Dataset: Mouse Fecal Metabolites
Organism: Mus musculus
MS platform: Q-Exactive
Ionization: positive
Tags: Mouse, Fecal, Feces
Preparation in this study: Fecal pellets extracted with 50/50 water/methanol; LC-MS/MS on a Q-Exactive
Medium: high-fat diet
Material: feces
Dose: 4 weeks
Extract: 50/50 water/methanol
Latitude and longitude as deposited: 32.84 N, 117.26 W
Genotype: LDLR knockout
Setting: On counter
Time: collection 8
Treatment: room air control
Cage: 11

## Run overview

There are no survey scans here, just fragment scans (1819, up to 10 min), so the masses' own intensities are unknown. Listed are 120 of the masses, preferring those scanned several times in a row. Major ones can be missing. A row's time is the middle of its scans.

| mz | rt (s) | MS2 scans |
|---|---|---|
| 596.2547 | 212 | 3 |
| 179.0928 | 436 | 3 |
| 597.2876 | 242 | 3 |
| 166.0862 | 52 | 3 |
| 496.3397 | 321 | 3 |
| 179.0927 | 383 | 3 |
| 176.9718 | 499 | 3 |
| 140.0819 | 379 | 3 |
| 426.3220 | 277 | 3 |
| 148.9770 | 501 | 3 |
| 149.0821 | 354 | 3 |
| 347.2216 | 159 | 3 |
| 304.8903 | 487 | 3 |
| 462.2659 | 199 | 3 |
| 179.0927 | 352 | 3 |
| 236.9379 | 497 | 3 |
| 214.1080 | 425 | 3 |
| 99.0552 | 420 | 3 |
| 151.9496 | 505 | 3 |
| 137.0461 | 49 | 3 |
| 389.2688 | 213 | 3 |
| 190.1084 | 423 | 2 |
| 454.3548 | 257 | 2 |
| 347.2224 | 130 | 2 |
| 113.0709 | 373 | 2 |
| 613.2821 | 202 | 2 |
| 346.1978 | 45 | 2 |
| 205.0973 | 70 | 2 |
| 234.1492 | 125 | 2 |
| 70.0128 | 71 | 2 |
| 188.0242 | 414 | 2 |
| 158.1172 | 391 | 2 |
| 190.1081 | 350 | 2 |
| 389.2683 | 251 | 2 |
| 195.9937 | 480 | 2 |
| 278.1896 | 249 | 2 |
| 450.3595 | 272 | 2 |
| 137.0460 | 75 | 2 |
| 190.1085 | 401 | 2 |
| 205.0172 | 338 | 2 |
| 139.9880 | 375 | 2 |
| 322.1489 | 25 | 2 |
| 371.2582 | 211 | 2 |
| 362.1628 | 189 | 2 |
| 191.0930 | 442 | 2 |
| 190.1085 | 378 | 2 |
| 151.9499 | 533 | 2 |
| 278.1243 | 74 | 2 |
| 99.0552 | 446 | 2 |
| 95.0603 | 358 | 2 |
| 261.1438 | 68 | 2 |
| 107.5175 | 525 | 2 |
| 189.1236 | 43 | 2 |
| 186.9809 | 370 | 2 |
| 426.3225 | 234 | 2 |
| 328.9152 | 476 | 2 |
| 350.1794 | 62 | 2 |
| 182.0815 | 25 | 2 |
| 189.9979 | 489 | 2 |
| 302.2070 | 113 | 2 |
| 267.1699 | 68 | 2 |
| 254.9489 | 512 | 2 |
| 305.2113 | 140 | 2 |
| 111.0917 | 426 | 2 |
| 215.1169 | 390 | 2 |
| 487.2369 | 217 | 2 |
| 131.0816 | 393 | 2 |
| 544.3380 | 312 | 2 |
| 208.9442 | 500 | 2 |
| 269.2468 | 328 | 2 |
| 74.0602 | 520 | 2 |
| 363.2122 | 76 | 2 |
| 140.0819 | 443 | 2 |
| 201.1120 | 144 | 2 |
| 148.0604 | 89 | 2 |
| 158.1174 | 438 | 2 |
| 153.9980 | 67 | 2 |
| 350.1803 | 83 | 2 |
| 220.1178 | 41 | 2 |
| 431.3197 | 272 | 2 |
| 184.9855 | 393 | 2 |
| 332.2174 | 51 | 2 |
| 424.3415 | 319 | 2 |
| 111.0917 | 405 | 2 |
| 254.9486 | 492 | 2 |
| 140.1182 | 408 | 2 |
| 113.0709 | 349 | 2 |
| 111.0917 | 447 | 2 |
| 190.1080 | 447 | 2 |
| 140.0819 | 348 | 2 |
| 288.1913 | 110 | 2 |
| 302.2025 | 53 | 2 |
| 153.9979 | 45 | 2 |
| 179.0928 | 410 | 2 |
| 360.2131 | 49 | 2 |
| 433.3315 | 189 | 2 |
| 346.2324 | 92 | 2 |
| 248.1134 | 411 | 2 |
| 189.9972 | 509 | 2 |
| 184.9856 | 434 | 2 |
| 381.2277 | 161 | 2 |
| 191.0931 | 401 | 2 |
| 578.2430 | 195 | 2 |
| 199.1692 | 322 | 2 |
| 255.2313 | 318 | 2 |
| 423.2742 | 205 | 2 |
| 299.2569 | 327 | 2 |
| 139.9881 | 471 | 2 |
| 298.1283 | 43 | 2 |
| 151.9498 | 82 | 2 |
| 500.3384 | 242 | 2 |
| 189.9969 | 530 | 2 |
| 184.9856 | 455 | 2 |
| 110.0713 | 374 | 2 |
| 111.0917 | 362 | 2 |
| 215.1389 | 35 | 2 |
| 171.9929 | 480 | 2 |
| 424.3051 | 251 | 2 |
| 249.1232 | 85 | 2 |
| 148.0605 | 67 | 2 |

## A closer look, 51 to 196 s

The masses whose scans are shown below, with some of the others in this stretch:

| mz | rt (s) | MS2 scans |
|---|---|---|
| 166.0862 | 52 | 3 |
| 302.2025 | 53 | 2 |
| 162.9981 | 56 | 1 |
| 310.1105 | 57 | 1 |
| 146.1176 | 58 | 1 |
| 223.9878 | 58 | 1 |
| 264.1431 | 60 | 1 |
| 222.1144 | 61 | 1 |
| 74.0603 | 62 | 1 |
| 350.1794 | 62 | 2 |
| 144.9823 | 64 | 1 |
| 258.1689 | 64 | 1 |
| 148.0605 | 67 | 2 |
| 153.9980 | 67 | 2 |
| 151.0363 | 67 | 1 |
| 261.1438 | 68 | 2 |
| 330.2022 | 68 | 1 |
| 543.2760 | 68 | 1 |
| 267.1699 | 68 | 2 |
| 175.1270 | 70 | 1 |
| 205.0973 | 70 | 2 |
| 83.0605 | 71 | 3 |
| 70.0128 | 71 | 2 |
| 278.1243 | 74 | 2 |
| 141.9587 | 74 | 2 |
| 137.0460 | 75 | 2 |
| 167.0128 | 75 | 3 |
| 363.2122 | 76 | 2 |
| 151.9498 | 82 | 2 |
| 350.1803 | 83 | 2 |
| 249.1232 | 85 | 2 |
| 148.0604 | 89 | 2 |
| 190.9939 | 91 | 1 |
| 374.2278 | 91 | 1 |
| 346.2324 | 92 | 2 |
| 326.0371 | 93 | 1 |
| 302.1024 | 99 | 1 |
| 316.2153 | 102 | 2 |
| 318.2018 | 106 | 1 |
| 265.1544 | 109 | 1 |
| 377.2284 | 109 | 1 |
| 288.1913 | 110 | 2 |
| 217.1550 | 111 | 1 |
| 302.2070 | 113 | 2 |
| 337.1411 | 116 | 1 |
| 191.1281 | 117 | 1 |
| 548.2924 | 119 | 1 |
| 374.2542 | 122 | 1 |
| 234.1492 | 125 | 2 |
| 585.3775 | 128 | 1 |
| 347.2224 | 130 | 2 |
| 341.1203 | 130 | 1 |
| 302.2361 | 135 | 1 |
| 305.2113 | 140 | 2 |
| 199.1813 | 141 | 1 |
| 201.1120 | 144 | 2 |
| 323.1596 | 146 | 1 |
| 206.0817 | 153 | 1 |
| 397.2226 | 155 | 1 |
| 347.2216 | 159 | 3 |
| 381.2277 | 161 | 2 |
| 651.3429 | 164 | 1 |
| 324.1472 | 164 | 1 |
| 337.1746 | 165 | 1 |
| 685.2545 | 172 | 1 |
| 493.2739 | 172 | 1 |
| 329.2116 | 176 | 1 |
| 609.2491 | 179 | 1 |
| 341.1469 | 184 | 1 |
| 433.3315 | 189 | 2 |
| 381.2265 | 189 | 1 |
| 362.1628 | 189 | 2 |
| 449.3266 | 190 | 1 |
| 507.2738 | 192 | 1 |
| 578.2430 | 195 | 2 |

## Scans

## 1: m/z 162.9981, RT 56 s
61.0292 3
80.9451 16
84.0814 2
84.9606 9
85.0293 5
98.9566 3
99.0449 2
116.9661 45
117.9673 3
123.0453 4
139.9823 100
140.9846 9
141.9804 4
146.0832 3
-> Reads as inorganic or metal-containing ion. (p = 0.80)

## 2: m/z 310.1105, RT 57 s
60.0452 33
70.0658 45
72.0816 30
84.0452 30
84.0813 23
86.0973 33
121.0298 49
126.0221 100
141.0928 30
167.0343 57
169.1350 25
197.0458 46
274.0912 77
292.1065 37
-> Likely formula C11H19NO9 ([M+H]+, ion C11H20NO9+). (p = 0.83). Class: Organooxygen compounds.
Peaks:
  274.0912 C11H16NO7+ (loss of 2 H2O)
  167.0343 C8H7O4+
  86.0973 C5H12N+
  84.0813 C5H10N+
  84.0452 C4H6NO+
  72.0816 C4H10N+
  70.0658 C4H8N+
  60.0452 C2H6NO+

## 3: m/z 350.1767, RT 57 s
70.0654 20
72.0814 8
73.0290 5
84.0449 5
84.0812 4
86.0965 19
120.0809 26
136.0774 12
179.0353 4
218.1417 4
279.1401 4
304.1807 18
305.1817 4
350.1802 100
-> Low-mass fragments fit 120.0809 C8H10N+, 86.0965 C5H12N+, 84.0812 C5H10N+, 84.0449 C4H6NO+, 73.0290 C3H5O2+, 72.0814 C4H10N+, 70.0654 C4H8N+. Often a marker: 120.0809 (phenylalanine immonium), 86.0965 (leucine or isoleucine immonium), 84.0812 (lysine or pipecolate immonium); isomers are possible.

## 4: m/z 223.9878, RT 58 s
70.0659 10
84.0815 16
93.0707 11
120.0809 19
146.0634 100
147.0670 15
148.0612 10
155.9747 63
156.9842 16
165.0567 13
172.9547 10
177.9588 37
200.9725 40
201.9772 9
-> Reads as inorganic or metal-containing ion. A better scan would help confirm this. (p = 0.78)

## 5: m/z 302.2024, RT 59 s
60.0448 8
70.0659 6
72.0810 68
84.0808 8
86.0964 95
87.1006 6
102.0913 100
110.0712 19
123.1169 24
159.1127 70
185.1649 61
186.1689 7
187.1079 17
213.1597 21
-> Low-mass fragments fit 86.0964 C5H12N+, 84.0808 C5H10N+, 72.0810 C4H10N+, 70.0659 C4H8N+, 60.0448 C2H6NO+. Often a marker: 86.0964 (leucine or isoleucine immonium); isomers are possible.

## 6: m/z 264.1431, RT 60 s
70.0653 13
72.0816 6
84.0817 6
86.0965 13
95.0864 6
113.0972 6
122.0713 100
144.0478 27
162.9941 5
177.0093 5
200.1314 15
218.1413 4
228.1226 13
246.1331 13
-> Best ion formula, uncertain: C11H22NO6+. A better scan would help confirm this.

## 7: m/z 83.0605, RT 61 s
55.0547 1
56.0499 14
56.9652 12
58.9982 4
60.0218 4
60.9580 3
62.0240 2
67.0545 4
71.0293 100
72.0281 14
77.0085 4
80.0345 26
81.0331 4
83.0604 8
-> Best ion formula, uncertain: C4H7N2+. This spectrum alone may not be enough to confirm it. Some main peaks are unassigned, so the spectrum may be mixed.

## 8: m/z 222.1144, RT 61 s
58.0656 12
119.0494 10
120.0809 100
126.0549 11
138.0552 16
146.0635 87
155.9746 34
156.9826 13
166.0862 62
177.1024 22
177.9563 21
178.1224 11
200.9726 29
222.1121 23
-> Likely formula C12H15NO3 ([M+H]+, ion C12H16NO3+). (p = 0.86).
Peaks:
  222.1121 precursor
  178.1224 C11H16NO+ (loss of CO2)
  166.0862 C9H12NO2+ (loss of C3H4O)
  138.0552 C7H8NO2+ (loss of C5H8O)
  126.0549 C6H8NO2+ (loss of C6H8O)
  120.0809 C8H10N+
  119.0494 C8H7O+
  58.0656 C3H8N+

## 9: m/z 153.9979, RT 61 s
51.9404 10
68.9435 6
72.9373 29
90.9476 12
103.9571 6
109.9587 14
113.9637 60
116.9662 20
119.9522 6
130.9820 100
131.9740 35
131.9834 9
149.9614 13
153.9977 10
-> Reads as inorganic or metal-containing ion. (p = 0.80)

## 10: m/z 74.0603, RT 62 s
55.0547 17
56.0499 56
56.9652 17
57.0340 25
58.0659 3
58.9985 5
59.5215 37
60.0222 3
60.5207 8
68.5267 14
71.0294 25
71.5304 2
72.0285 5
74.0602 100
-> Likely formula C3H7NO ([M+H]+, ion C3H8NO+).

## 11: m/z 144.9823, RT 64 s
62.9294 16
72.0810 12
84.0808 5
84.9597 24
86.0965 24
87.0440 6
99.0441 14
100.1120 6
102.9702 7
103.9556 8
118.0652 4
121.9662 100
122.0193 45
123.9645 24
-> Reads as inorganic or metal-containing ion. (p = 0.80)

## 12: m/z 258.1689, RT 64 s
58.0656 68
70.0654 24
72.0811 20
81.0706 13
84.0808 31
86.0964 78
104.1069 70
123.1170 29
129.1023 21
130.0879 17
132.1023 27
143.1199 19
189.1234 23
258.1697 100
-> Best ion formula, uncertain: C13H24NO4+. This spectrum alone may not be enough to confirm it. (p = 0.63).
Peaks:
  258.1697 precursor
  132.1023 C6H14NO2+
  123.1170 C9H15+
  104.1069 C5H14NO+
  86.0964 C5H12N+
  84.0808 C5H10N+
  81.0706 C6H9+
  72.0811 C4H10N+
  70.0654 C4H8N+
  58.0656 C3H8N+
Ranked candidates for C13H23NO4 [M+H]+:
  4-oxo-4-(2,2,6,6-tetramethylpiperidin-4-yl)oxybutanoic acid, CC1(C)CC(OC(=O)CCC(=O)O)CC(C)(C)N1 0.24
  COC(=O)CC(=O)OC1CC(C)(C)NC(C)(C)C1 0.04
  something else 0.72

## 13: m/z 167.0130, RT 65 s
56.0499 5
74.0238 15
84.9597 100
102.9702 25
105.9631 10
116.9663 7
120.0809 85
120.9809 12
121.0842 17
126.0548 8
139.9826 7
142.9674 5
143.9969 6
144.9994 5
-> Reads as calcium adduct ion (CaC5H7N2O2+). A better scan would help confirm this. (p = 0.82)

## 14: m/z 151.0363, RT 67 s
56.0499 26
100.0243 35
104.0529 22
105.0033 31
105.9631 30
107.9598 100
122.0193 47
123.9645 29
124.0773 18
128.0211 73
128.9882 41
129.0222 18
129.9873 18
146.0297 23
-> Best ion formula, uncertain: C6H8NaO3+. Another ion of the same compound would help confirm this. Some main peaks are unassigned, so the spectrum may be mixed.

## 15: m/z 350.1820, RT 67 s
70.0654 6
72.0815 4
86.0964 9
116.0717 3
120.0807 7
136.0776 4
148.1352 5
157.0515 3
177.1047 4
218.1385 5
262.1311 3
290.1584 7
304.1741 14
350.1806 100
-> Best ion formula, uncertain: C15H28NO8+. (p = 0.64).
Peaks:
  350.1806 precursor
  304.1741 C14H26NO6+ (loss of CH2O2)
  290.1584 C13H24NO6+ (loss of C2H4O2)
  218.1385 C10H20NO4+
  157.0515 C10H7NO+•
  120.0807 C8H10N+
  86.0964 C5H12N+
  72.0815 C4H10N+
  70.0654 C4H8N+

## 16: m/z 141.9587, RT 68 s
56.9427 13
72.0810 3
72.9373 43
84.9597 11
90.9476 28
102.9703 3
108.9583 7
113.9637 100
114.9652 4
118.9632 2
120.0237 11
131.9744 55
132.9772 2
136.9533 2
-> Reads as inorganic or metal-containing ion. (p = 0.80)

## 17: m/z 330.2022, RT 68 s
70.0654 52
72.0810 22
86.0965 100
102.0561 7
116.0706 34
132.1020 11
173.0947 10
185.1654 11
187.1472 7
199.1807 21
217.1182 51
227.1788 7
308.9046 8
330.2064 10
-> [M+H]+ of C15H27N3O5; a weak lead is Ile-Thr-Pro, CCC(C)C(N)C(=O)NC(C(=O)N1CCCC1C(=O)O)C(C)O or something close to it. (p = 0.51).
Peaks:
  217.1182 C9H17N2O4+
  199.1807 C11H23N2O+
  187.1472 C14H19+
  185.1654 C10H21N2O+
  132.1020 C6H14NO2+
  116.0706 C5H10NO2+
  86.0965 C5H12N+
  72.0810 C4H10N+
  70.0654 C4H8N+
Ranked candidates for C15H27N3O5 [M+H]+:
  Ile-Thr-Pro, CCC(C)C(N)C(=O)NC(C(=O)N1CCCC1C(=O)O)C(C)O 0.09
  Leu-Thr-Pro, CC(C)CC(N)C(=O)NC(C(=O)N1CCCC1C(=O)O)C(C)O 0.07
  something else 0.84

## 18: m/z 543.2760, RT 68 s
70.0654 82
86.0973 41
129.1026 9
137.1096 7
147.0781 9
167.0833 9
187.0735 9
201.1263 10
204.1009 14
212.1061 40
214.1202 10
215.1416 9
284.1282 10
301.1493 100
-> Likely formula C23H38N6O9 ([M+H]+, ion C23H39N6O9+). (p = 0.88).
Peaks:
  284.1282 C17H18NO3+
  212.1061 C14H14NO+
  187.0735 C8H7N6+
  129.1026 C6H13N2O+
  86.0973 C5H12N+
  70.0654 C4H8N+

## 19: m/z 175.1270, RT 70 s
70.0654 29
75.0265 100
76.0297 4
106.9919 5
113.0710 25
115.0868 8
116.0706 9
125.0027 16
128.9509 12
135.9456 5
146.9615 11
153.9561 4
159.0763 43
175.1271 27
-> Best ion formula, uncertain: C8H19N2S+. (p = 0.72).
Peaks:
  175.1271 precursor
  75.0265 C3H7S+
  70.0654 C4H8N+

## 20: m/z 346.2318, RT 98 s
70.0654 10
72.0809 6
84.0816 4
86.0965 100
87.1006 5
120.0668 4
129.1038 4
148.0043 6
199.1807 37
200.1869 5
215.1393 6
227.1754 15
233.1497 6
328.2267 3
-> [M+H]+ of C16H31N3O5; a weak lead is Leu-Leu-Thr, CC(C)CC(N)C(=O)NC(CC(C)C)C(=O)NC(C(=O)O)C(C)O or something close to it. (p = 0.50). Class: Polypeptides.
Peaks:
  233.1497 C10H21N2O4+
  227.1754 C12H23N2O2+
  215.1393 C10H19N2O3+
  199.1807 C11H23N2O+
  86.0965 C5H12N+
  72.0809 C4H10N+
  70.0654 C4H8N+

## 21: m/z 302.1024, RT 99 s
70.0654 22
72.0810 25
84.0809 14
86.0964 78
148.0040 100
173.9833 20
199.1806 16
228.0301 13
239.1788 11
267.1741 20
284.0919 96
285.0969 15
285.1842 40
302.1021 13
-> Best ion formula, uncertain: C11H21NNaO5S+. (p = 0.53).
Peaks:
  302.1021 precursor
  284.0919 C11H19NNaO4S+ (loss of H2O)
  228.0301 C7H11NNaO4S+ (loss of C4H10O)
  173.9833 C3H5NNaO4S+
  148.0040 C2H7NNaO3S+
  86.0964 C5H12N+
  84.0809 C5H10N+
  72.0810 C4H10N+
  70.0654 C4H8N+

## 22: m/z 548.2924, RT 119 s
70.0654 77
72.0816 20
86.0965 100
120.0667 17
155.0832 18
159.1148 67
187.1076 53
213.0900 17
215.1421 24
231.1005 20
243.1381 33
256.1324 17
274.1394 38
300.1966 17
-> Likely formula C23H41N5O10 ([M+H]+, ion C23H42N5O10+). (p = 0.90).
Peaks:
  300.1966 C19H26NO2+
  274.1394 C11H20N3O5+
  256.1324 C16H18NO2+
  243.1381 C16H19O2+
  215.1421 C15H19O+
  213.0900 C14H13O2+
  187.1076 C8H15N2O3+
  86.0965 C5H12N+
  72.0816 C4H10N+
  70.0654 C4H8N+
Ranked candidates for C23H41N5O10 [M+H]+:
  CC(C)CC(NC(=O)C(NC(=O)C(N)CO)C(C)C)C(=O)NC(CCC(=O)O)C(=O)NC(C(=O)O)C(C)O (in silico) 0.14
  something else 0.86

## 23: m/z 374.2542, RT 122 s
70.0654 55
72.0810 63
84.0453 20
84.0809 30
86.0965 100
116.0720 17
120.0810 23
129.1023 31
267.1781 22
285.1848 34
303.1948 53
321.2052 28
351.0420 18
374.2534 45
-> Ranked ion formulas (unconfirmed): C19H36NO6+, score 0.50. If C19H36NO6+: fragments: 321.2052 C19H29O4+, 303.1948 C19H27O3+, 285.1848 C19H25O2+, 120.0810 C8H10N+, 86.0965 C5H12N+, 84.0809 C5H10N+, 84.0453 C4H6NO+, 72.0810 C4H10N+, 70.0654 C4H8N+.

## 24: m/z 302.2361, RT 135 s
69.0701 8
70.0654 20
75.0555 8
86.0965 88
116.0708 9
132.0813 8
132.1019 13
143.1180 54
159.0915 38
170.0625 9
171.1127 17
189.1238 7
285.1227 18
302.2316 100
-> Low-mass fragments fit 86.0965 C5H12N+, 75.0555 C2H7N2O+, 70.0654 C4H8N+, 69.0701 C5H9+. Often a marker: 86.0965 (leucine or isoleucine immonium), 70.0654 (proline immonium); isomers are possible.

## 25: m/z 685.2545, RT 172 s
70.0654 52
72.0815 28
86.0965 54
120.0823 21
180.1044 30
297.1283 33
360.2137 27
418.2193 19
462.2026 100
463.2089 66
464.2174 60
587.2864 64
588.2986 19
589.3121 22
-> Best ion formula, uncertain: C33H41N4O10S+. (p = 0.69).
Peaks:
  587.2864 C33H39N4O6+ (loss of H2O4S)
  360.2137 C16H30N3O6+
  180.1044 C7H18NO2S+
  86.0965 C5H12N+
  72.0815 C4H10N+
  70.0654 C4H8N+

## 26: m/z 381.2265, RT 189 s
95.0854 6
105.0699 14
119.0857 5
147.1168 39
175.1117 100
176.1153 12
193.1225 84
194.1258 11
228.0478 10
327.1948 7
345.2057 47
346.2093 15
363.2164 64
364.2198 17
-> Likely formula C21H32O6 ([M+H]+, ion C21H33O6+). (p = 0.75).
Peaks:
  363.2164 C21H31O5+ (loss of H2O)
  345.2057 C21H29O4+ (loss of 2 H2O)
  327.1948 C21H27O3+ (loss of 3 H2O)
  193.1225 C12H17O2+
  175.1117 C12H15O+
  147.1168 C11H15+
  119.0857 C9H11+
  105.0699 C8H9+
  95.0854 C7H11+

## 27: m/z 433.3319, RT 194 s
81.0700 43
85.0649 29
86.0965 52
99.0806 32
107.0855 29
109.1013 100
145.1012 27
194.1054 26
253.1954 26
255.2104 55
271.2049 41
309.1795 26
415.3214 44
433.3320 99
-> Mass differences fit H2O to 415.3214. Low-mass fragments fit 145.1012 C11H13+, 109.1013 C8H13+, 107.0855 C8H11+, 86.0965 C5H12N+, 81.0700 C6H9+. Often a marker: 86.0965 (leucine or isoleucine immonium); isomers are possible.

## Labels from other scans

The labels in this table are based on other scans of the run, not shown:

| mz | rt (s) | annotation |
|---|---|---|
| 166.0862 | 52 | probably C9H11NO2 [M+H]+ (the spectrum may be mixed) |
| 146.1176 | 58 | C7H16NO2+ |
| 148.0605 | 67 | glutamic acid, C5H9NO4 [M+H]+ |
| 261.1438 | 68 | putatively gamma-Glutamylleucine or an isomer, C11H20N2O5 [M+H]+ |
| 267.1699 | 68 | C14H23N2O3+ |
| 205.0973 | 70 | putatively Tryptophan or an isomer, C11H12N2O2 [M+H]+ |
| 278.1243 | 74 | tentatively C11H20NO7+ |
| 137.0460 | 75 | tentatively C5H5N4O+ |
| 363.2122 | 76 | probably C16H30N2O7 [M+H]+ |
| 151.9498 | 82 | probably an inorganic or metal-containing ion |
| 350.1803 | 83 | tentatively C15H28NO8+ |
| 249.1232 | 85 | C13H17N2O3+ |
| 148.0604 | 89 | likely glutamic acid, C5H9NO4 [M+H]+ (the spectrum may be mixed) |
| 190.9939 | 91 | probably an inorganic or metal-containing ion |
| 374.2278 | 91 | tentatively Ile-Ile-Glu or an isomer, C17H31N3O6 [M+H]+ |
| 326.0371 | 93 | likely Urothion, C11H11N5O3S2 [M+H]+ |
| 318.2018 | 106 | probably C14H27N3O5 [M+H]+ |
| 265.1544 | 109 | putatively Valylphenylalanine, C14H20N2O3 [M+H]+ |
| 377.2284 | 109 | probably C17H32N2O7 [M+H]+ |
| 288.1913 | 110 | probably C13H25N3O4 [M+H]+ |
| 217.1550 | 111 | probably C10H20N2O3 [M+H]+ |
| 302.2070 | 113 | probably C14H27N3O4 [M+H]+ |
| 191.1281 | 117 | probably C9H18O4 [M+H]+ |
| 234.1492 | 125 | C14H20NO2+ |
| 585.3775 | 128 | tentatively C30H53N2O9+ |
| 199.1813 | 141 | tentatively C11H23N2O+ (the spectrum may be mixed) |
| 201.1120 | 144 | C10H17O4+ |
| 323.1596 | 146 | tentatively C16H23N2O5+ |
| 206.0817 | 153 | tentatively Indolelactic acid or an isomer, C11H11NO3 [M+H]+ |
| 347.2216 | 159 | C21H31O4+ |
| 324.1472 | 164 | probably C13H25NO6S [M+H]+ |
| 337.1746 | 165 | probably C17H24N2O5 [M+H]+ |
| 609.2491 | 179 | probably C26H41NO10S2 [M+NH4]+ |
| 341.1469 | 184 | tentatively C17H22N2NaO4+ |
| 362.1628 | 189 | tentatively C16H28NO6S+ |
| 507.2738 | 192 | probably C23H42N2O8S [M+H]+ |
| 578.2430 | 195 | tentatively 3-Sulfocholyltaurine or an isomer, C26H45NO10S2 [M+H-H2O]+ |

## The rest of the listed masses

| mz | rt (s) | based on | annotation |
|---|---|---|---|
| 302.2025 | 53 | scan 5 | unassigned |
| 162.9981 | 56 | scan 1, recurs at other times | probably an inorganic or metal-containing ion (perhaps background, or a peak's tail) |
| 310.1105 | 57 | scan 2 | probably C11H19NO9 [M+H]+ |
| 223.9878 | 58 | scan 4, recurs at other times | probably an inorganic or metal-containing ion (perhaps background, or a peak's tail) |
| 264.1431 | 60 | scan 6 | tentatively C11H22NO6+ |
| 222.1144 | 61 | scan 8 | probably C12H15NO3 [M+H]+ |
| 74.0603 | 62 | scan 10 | probably C3H7NO [M+H]+ |
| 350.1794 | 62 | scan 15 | tentatively C15H28NO8+ |
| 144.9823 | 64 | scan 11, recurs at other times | probably an inorganic or metal-containing ion (perhaps background, or a peak's tail) |
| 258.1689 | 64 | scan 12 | tentatively C13H24NO4+ |
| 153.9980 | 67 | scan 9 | probably an inorganic or metal-containing ion |
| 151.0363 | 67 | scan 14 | tentatively C6H8NaO3+ (the spectrum may be mixed) |
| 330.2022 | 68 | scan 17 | tentatively Ile-Thr-Pro or an isomer, C15H27N3O5 [M+H]+ |
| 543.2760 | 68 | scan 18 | probably C23H38N6O9 [M+H]+ |
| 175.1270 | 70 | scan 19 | tentatively C8H19N2S+ |
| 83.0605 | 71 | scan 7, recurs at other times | tentatively C4H7N2+ (the spectrum may be mixed) (perhaps background, or a peak's tail) |
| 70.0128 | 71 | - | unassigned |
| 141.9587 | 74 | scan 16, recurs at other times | probably an inorganic or metal-containing ion (perhaps background, or a peak's tail) |
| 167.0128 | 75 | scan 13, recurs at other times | probably a calcium adduct ion (perhaps background, or a peak's tail) |
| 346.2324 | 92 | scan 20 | tentatively Leu-Leu-Thr or an isomer, C16H31N3O5 [M+H]+ |
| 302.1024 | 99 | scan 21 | tentatively C11H21NNaO5S+ |
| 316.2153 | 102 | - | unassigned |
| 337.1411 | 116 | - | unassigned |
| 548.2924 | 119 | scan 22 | probably C23H41N5O10 [M+H]+ |
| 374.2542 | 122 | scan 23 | unassigned |
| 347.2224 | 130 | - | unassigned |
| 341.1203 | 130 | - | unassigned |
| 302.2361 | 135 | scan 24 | unassigned |
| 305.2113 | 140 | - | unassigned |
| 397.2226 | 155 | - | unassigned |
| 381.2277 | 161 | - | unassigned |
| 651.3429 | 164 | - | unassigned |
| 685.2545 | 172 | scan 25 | tentatively C33H41N4O10S+ |
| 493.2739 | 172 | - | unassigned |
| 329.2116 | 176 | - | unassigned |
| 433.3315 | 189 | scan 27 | unassigned |
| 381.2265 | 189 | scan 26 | probably C21H32O6 [M+H]+ |
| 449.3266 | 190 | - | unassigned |